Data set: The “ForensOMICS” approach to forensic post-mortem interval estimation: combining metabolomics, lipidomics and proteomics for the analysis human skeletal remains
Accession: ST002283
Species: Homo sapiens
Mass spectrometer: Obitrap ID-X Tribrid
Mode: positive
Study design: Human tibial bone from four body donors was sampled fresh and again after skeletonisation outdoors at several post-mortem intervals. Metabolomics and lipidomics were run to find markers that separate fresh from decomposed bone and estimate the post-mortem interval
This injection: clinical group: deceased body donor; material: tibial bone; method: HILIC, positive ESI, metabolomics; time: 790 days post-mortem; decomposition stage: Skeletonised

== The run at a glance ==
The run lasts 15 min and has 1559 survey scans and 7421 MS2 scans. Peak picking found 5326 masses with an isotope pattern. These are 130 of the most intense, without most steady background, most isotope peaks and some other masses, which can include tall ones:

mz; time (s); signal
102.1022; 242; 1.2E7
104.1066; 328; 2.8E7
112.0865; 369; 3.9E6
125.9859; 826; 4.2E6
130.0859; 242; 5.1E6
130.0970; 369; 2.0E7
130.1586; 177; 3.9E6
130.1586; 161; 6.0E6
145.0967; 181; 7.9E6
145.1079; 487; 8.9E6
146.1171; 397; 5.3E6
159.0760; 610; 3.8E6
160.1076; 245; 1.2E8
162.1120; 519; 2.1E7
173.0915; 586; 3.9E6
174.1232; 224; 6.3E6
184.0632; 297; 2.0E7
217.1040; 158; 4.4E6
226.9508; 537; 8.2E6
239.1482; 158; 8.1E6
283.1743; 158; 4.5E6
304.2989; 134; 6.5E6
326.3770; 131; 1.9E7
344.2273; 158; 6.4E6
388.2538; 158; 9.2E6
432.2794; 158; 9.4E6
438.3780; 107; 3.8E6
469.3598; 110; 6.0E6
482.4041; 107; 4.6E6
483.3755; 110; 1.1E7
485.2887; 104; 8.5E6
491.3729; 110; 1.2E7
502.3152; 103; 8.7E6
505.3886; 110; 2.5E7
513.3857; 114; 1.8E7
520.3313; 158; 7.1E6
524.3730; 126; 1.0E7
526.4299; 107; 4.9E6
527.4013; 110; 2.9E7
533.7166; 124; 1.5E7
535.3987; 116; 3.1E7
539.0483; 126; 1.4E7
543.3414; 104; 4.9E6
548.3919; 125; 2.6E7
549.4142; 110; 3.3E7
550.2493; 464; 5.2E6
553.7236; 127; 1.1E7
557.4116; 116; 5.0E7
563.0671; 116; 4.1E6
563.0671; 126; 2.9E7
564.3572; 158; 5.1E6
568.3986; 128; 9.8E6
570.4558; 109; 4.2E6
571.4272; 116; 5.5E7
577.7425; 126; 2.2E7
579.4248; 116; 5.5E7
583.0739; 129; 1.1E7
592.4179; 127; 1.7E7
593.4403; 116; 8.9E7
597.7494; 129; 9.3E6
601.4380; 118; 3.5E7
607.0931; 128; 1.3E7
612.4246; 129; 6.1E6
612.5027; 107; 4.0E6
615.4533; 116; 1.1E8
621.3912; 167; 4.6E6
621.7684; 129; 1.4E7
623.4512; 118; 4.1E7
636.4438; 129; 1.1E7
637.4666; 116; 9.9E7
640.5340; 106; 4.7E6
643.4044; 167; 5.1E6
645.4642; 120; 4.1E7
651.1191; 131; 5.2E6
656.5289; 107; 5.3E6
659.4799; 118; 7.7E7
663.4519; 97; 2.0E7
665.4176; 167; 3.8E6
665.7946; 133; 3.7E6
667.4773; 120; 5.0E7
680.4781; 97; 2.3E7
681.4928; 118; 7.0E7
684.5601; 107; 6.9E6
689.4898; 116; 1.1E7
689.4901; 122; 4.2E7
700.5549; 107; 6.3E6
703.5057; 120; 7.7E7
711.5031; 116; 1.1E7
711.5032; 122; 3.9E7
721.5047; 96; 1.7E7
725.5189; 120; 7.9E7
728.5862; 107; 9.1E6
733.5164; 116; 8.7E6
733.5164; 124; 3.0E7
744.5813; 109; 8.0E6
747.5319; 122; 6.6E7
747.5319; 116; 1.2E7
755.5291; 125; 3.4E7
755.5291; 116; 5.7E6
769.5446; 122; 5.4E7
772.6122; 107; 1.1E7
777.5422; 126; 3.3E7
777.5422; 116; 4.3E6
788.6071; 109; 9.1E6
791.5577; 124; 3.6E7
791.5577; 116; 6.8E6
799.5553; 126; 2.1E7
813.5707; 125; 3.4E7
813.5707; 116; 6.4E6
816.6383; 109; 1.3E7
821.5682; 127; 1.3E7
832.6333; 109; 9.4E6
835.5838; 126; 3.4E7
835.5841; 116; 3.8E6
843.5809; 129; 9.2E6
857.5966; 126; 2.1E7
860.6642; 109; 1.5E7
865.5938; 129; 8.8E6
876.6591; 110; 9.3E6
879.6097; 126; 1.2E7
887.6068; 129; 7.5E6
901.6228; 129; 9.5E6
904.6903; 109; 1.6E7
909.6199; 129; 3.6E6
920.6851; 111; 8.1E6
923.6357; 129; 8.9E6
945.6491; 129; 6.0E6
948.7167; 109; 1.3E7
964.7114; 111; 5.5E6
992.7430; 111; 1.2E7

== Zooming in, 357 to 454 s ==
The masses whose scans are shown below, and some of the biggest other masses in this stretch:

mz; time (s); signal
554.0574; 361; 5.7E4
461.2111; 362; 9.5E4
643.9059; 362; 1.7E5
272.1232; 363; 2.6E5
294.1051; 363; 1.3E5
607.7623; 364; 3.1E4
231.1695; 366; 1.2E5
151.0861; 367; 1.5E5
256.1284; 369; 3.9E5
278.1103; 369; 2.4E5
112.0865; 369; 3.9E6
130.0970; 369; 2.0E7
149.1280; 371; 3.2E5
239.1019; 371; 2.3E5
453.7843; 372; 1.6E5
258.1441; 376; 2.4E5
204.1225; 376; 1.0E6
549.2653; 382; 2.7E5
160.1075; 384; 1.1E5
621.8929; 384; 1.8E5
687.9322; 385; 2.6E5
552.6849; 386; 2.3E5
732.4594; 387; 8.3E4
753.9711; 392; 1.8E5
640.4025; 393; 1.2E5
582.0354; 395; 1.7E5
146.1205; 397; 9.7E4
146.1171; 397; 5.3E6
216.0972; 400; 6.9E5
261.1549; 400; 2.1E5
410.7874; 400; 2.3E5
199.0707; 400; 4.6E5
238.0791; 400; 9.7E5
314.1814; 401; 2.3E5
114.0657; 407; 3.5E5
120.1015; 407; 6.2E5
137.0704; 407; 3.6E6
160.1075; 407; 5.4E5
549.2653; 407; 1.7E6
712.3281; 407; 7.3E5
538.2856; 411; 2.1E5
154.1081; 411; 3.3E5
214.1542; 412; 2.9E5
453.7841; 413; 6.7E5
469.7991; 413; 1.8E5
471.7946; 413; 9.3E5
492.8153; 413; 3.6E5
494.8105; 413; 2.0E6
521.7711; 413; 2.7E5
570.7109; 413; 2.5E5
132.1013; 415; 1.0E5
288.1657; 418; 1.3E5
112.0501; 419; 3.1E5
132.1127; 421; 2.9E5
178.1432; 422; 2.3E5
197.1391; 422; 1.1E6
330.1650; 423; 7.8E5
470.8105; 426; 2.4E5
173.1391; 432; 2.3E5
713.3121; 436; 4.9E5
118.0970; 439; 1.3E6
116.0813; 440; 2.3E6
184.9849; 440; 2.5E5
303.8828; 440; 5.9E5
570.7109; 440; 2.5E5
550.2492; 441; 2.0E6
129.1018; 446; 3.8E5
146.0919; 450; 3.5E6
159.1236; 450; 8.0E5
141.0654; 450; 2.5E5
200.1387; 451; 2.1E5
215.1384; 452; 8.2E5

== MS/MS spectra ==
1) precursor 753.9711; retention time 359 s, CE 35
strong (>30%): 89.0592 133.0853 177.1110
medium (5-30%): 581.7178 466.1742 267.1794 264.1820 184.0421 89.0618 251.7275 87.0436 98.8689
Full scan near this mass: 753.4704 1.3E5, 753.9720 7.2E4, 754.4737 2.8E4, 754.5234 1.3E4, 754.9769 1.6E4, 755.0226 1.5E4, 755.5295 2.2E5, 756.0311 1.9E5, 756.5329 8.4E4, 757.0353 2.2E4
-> Unassigned. The spectrum may be mixed.

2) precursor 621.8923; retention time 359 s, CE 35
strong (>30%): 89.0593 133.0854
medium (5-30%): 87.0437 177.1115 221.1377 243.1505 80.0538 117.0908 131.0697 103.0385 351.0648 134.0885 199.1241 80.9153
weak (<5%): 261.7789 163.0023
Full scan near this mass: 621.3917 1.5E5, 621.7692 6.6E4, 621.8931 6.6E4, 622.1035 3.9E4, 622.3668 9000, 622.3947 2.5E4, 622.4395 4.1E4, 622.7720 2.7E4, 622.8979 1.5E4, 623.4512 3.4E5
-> No confident match or formula. The spectrum may be mixed.

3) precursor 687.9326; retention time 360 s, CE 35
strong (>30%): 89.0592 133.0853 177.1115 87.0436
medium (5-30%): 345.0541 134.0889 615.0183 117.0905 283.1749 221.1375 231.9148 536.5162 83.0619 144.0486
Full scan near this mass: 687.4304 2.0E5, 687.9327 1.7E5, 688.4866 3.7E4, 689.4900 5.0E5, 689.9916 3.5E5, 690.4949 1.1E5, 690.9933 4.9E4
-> No annotation. The spectrum may be mixed.

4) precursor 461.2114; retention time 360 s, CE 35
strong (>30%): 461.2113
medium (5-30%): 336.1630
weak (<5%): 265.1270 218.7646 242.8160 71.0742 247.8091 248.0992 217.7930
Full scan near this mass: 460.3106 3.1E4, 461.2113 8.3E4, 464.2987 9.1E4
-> Tentative composition C19H30N6NaO6+. Another ion of the same compound would help confirm this.

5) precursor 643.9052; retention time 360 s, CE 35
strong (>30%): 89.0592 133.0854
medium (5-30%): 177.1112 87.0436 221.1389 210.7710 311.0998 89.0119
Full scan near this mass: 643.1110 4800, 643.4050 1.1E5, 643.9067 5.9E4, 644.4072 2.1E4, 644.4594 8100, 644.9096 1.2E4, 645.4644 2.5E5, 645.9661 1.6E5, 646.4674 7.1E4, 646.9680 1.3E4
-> Unknown. The spectrum may be mixed.

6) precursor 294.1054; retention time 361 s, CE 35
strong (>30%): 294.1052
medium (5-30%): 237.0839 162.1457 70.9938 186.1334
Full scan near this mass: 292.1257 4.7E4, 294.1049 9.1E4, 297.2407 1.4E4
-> Tentative composition C11H17N3NaO5+. A better scan would help confirm this.

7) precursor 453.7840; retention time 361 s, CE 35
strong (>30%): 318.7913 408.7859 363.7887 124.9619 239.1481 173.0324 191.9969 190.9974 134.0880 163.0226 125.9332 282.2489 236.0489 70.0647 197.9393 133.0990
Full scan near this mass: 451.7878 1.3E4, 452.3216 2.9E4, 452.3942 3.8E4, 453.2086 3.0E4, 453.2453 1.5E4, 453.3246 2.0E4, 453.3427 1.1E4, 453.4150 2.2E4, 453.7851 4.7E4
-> Reads as inorganic or metal-containing ion. A better scan would help confirm this. (p = 0.78) The spectrum may be mixed.

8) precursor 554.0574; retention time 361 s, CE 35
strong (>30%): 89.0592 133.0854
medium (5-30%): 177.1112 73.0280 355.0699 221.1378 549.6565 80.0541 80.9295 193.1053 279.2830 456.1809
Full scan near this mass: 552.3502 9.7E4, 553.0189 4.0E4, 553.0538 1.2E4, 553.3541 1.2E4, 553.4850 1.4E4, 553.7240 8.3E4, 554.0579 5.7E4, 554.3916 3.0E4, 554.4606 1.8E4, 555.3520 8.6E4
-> Unassigned. The spectrum may be mixed.

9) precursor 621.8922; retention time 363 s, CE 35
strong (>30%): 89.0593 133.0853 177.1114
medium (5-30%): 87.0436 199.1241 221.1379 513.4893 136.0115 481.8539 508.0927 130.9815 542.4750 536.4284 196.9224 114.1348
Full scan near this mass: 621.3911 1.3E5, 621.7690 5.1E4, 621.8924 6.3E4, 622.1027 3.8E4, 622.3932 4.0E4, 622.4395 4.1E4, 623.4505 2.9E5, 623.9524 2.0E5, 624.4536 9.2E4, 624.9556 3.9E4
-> No annotation. The spectrum may be mixed.

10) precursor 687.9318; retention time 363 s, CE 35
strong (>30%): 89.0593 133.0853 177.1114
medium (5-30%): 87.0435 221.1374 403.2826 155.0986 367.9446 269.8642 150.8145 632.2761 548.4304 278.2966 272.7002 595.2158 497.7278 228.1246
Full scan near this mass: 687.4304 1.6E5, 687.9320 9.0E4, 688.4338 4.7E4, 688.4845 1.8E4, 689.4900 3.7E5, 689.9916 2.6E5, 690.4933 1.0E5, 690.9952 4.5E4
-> Not annotated. The spectrum may be mixed.

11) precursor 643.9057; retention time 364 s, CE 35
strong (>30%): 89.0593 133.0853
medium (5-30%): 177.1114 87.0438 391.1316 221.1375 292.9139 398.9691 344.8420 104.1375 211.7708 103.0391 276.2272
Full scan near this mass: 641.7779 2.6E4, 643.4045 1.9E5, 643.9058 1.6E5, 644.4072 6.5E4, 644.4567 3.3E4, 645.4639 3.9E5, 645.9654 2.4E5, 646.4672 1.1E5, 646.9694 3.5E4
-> Unknown. The spectrum may be mixed.

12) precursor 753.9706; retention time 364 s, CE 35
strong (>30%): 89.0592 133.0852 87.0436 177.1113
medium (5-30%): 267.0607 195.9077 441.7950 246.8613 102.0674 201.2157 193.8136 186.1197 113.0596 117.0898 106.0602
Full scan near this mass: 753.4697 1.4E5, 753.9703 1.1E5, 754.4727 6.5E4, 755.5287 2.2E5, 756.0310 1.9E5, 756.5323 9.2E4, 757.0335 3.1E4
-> No annotation. The spectrum may be mixed.

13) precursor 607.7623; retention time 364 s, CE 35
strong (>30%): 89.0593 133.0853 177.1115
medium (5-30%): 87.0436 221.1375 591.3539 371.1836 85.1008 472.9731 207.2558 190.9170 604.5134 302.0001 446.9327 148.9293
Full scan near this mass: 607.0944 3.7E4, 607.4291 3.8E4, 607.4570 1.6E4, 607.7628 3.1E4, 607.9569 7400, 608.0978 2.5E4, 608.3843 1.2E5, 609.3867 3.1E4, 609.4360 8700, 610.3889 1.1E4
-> Unassigned. The spectrum may be mixed.

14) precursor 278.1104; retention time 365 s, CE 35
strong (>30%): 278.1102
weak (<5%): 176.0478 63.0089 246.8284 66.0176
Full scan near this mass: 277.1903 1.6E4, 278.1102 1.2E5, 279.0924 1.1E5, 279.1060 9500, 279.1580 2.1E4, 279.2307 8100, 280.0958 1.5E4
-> Ion formula C11H17N3NaO4+; adduct and structure open. Another ion of the same compound would help confirm this.

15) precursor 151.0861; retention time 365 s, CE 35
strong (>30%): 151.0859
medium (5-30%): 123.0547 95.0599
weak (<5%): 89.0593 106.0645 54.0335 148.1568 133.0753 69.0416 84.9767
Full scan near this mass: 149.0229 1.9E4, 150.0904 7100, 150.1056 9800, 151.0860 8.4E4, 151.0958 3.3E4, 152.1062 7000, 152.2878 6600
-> C8H11N2O+; most likely C8H10N2O as [M+H]+. No structure assigned. (p = 0.86).
Peak formulas, by exact mass:
  m/z 54.0335 C3H4N+ (loss of C5H7NO)
  m/z 95.0599 C5H7N2+ (loss of C3H4O)
  m/z 106.0645 C7H8N+ (loss of CH3NO)
  m/z 123.0547 C6H7N2O+ (loss of C2H4)
  m/z 133.0753 C8H9N2+ (loss of H2O)
  m/z 151.0859 C8H11N2O+ (precursor)

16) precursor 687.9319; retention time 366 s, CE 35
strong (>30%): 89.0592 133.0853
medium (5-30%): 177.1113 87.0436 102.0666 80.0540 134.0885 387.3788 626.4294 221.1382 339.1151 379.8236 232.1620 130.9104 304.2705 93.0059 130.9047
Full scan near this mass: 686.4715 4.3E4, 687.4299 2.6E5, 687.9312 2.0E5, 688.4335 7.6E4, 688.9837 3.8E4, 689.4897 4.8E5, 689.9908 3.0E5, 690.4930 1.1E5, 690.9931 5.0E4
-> No annotation. The spectrum may be mixed.

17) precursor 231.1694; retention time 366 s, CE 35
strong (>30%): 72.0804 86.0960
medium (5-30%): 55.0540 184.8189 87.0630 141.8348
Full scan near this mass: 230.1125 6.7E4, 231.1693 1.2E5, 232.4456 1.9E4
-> Tentatively ValylIsoleucine, CCC(C)C(NC(=O)C(N)C(C)C)C(=O)O or a related isomer (C11H22N2O3, [M+H]+). (p = 0.54). Likely class: Carboxylic acids and derivatives.
Peak formulas, by exact mass:
  m/z 55.0540 C4H7+ (loss of C7H16N2O3)
  m/z 72.0804 C4H10N+ (loss of C7H13NO3)
  m/z 86.0960 C5H12N+ (loss of C6H11NO3)

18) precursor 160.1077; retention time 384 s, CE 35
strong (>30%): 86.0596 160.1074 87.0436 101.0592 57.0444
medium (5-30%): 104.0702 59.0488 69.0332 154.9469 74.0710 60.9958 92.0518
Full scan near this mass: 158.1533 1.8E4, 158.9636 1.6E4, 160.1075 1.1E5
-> [M+H]+ of C6H13N3O2; best candidate, uncertain: 4-[(N'-methylcarbamimidoyl)amino]butanoic acid, CN=C(N)NCCCC(=O)O. (p = 0.67). Likely class: Carboxylic acids and derivatives.
Possible structures for C6H13N3O2 [M+H]+ (probability):
  4-[(N'-methylcarbamimidoyl)amino]butanoic acid, CN=C(N)NCCCC(=O)O 0.67
  other 0.33
Peak formulas, by exact mass:
  m/z 57.0444 C2H5N2+ (loss of C4H9NO2)
  m/z 59.0488 C3H7O+ (loss of C3H7N3O)
  m/z 69.0332 C4H5O+ (loss of C2H9N3O)
  m/z 86.0596 C4H8NO+ (loss of C2H6N2O)
  m/z 87.0436 C4H7O2+ (loss of C2H7N3)
  m/z 101.0592 C5H9O2+ (loss of CH5N3)
  m/z 104.0702 C4H10NO2+ (loss of C2H4N2)
  m/z 160.1074 C6H14N3O2+ (precursor)

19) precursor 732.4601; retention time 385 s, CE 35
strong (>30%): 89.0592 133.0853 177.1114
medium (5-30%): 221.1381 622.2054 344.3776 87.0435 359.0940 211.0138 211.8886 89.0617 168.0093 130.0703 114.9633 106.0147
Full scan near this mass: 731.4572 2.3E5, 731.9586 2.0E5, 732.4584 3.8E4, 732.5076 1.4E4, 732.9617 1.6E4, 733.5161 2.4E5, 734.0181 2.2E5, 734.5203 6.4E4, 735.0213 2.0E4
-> Not annotated. The spectrum may be mixed.

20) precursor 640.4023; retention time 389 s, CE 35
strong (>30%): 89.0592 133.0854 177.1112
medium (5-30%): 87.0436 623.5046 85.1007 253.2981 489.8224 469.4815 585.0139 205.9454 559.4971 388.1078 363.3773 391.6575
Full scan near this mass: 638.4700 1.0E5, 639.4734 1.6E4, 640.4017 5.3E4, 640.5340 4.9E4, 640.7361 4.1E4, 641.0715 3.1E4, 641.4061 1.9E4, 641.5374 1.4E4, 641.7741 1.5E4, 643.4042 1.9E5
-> Candidate ion formulas, none certain: C34H58NO10+, score 0.24. The spectrum may be mixed.

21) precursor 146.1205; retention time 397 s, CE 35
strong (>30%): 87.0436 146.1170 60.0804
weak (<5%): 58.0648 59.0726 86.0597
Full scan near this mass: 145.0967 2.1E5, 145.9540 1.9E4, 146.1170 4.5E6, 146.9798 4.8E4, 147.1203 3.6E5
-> No confident match or formula. The spectrum may be mixed.

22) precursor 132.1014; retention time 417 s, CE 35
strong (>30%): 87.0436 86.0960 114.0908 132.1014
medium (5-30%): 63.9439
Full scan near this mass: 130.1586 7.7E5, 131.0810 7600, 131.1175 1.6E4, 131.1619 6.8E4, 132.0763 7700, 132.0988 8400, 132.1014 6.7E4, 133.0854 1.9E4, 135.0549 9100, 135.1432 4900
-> C6H14NO2+; most likely C6H13NO2 as [M+H]+. No structure assigned. (p = 0.87).
Peak formulas, by exact mass:
  m/z 86.0960 C5H12N+ (loss of CH2O2)
  m/z 87.0436 C4H7O2+ (loss of C2H7N)
  m/z 114.0908 C6H12NO+ (loss of H2O)
  m/z 132.1014 C6H14NO2+ (precursor)

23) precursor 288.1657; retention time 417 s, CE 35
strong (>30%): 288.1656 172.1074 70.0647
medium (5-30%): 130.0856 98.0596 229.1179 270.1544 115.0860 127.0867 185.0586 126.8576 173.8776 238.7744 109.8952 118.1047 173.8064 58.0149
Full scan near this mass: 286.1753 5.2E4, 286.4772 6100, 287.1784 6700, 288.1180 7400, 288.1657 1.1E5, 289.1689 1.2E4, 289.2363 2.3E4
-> C11H22N5O4+; most likely C11H21N5O4 as [M+H]+. No structure assigned. (p = 0.90). Likely class: Carboxylic acids and derivatives. A better scan would help confirm this.
Peak formulas, by exact mass:
  m/z 70.0647 C4H8N+
  m/z 98.0596 C5H8NO+ (loss of C6H14N4O3)
  m/z 115.0860 C5H11N2O+ (loss of C6H11N3O3)
  m/z 127.0867 C6H11N2O+ (loss of C5H11N3O3)
  m/z 130.0856 C6H12NO2+ (loss of C5H10N4O2)
  m/z 172.1074 C7H14N3O2+ (loss of C4H8N2O2)
  m/z 229.1179 C10H17N2O4+ (loss of CH5N3)
  m/z 270.1544 C11H20N5O3+ (loss of H2O)
  m/z 288.1656 C11H22N5O4+ (precursor)

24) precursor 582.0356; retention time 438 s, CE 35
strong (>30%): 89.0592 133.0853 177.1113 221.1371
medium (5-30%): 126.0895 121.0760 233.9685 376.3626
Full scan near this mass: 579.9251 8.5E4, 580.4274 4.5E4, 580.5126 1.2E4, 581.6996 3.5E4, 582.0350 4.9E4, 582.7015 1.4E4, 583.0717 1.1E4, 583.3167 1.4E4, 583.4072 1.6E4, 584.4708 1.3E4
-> No annotation.

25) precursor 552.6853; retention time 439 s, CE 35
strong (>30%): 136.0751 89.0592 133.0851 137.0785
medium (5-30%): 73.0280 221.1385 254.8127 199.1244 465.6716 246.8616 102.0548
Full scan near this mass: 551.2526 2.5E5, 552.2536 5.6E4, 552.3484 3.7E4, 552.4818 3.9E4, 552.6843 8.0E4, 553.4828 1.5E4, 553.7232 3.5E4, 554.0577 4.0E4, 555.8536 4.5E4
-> Unassigned. The spectrum may be mixed.

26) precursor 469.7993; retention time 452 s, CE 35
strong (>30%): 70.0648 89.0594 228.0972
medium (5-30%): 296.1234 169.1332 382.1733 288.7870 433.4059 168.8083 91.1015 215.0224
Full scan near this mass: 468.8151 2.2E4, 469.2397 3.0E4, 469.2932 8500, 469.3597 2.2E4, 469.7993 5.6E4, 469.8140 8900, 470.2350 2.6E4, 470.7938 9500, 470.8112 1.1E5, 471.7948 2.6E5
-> Unassigned. The spectrum may be mixed.

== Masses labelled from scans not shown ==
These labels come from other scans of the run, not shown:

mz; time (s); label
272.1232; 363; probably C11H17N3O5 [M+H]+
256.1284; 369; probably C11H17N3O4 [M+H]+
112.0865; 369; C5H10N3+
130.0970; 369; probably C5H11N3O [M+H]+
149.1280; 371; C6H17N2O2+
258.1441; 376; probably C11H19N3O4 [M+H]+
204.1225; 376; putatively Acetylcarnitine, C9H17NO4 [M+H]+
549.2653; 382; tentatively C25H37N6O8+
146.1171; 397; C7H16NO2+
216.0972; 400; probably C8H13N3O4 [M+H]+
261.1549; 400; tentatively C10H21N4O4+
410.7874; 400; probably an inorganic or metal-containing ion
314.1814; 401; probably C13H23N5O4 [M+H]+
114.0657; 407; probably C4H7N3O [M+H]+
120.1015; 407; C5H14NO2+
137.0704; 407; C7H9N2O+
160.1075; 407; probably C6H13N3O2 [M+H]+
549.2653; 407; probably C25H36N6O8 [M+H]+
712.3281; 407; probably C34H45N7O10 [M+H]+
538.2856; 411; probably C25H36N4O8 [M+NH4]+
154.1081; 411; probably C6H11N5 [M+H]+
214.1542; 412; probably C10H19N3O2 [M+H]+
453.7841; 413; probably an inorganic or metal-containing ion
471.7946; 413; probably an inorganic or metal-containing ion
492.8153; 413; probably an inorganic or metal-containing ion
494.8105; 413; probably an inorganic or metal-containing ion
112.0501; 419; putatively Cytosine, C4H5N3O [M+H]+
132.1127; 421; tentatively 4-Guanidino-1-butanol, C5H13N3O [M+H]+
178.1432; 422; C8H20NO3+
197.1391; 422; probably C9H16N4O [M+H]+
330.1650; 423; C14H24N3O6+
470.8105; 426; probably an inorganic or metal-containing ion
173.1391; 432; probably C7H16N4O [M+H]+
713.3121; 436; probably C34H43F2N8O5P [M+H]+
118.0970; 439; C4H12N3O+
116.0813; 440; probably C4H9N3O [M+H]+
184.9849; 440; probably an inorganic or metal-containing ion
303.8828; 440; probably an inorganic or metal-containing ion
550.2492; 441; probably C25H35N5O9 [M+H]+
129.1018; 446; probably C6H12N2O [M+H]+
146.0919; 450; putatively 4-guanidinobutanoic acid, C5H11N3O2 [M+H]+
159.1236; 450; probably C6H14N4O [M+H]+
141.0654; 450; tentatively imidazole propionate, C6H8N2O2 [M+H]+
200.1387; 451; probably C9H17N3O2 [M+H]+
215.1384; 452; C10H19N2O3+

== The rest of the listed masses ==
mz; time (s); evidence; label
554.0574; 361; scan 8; no label
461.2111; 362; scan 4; tentatively C19H30N6NaO6+
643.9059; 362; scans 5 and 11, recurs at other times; no label (perhaps background, or a peak's tail)
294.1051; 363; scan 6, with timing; probably [M+Na]+ of the molecule that gives 272.1232 (C11H17N3O5)
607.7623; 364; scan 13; no label
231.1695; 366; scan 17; tentatively ValylIsoleucine or an isomer, C11H22N2O3 [M+H]+
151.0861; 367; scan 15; probably C8H10N2O [M+H]+
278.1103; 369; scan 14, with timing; probably [M+Na]+ of the molecule that gives 256.1284 (C11H17N3O4)
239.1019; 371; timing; probably [M+H-NH3]+ of the molecule that gives 256.1284 (C11H17N3O4)
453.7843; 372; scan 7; probably an inorganic or metal-containing ion
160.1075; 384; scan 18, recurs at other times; tentatively 4-[(N'-methylcarbamimidoyl)amino]butanoic acid, C6H13N3O2 [M+H]+ (perhaps background, or a peak's tail)
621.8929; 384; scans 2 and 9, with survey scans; probably an isotope peak of 621.3913
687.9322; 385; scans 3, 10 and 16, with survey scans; probably an isotope peak of 687.4304
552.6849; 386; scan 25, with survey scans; probably an isotope peak of 552.3504
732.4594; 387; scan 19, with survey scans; probably an isotope peak of 731.4568
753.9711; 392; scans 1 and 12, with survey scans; probably an isotope peak of 753.4695
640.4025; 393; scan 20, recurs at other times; no label (perhaps background, or a peak's tail)
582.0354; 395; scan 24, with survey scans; probably an isotope peak of 581.7009
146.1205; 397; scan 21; no label
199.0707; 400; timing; probably [M+H-NH3]+ of the molecule that gives 216.0972 (C8H13N3O4)
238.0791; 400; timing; probably [M+Na]+ of the molecule that gives 216.0972 (C8H13N3O4)
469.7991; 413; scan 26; no label
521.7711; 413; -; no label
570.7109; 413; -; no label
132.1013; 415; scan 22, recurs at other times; probably C6H13NO2 [M+H]+ (perhaps background, or a peak's tail)
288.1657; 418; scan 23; probably C11H21N5O4 [M+H]+
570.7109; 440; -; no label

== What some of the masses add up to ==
- At 363 s, 2 masses probably come from one molecule, C11H17N3O5: 272.1232 [M+H]+ and 294.1051 [M+Na]+.
- At 369 s, 3 masses probably come from one molecule, C11H17N3O4: 256.1284 [M+H]+, 278.1103 [M+Na]+ and 239.1019 [M+H-NH3]+.
- At 400 s, 3 masses probably come from one molecule, C8H13N3O4: 216.0972 [M+H]+, 238.0791 [M+Na]+ and 199.0707 [M+H-NH3]+.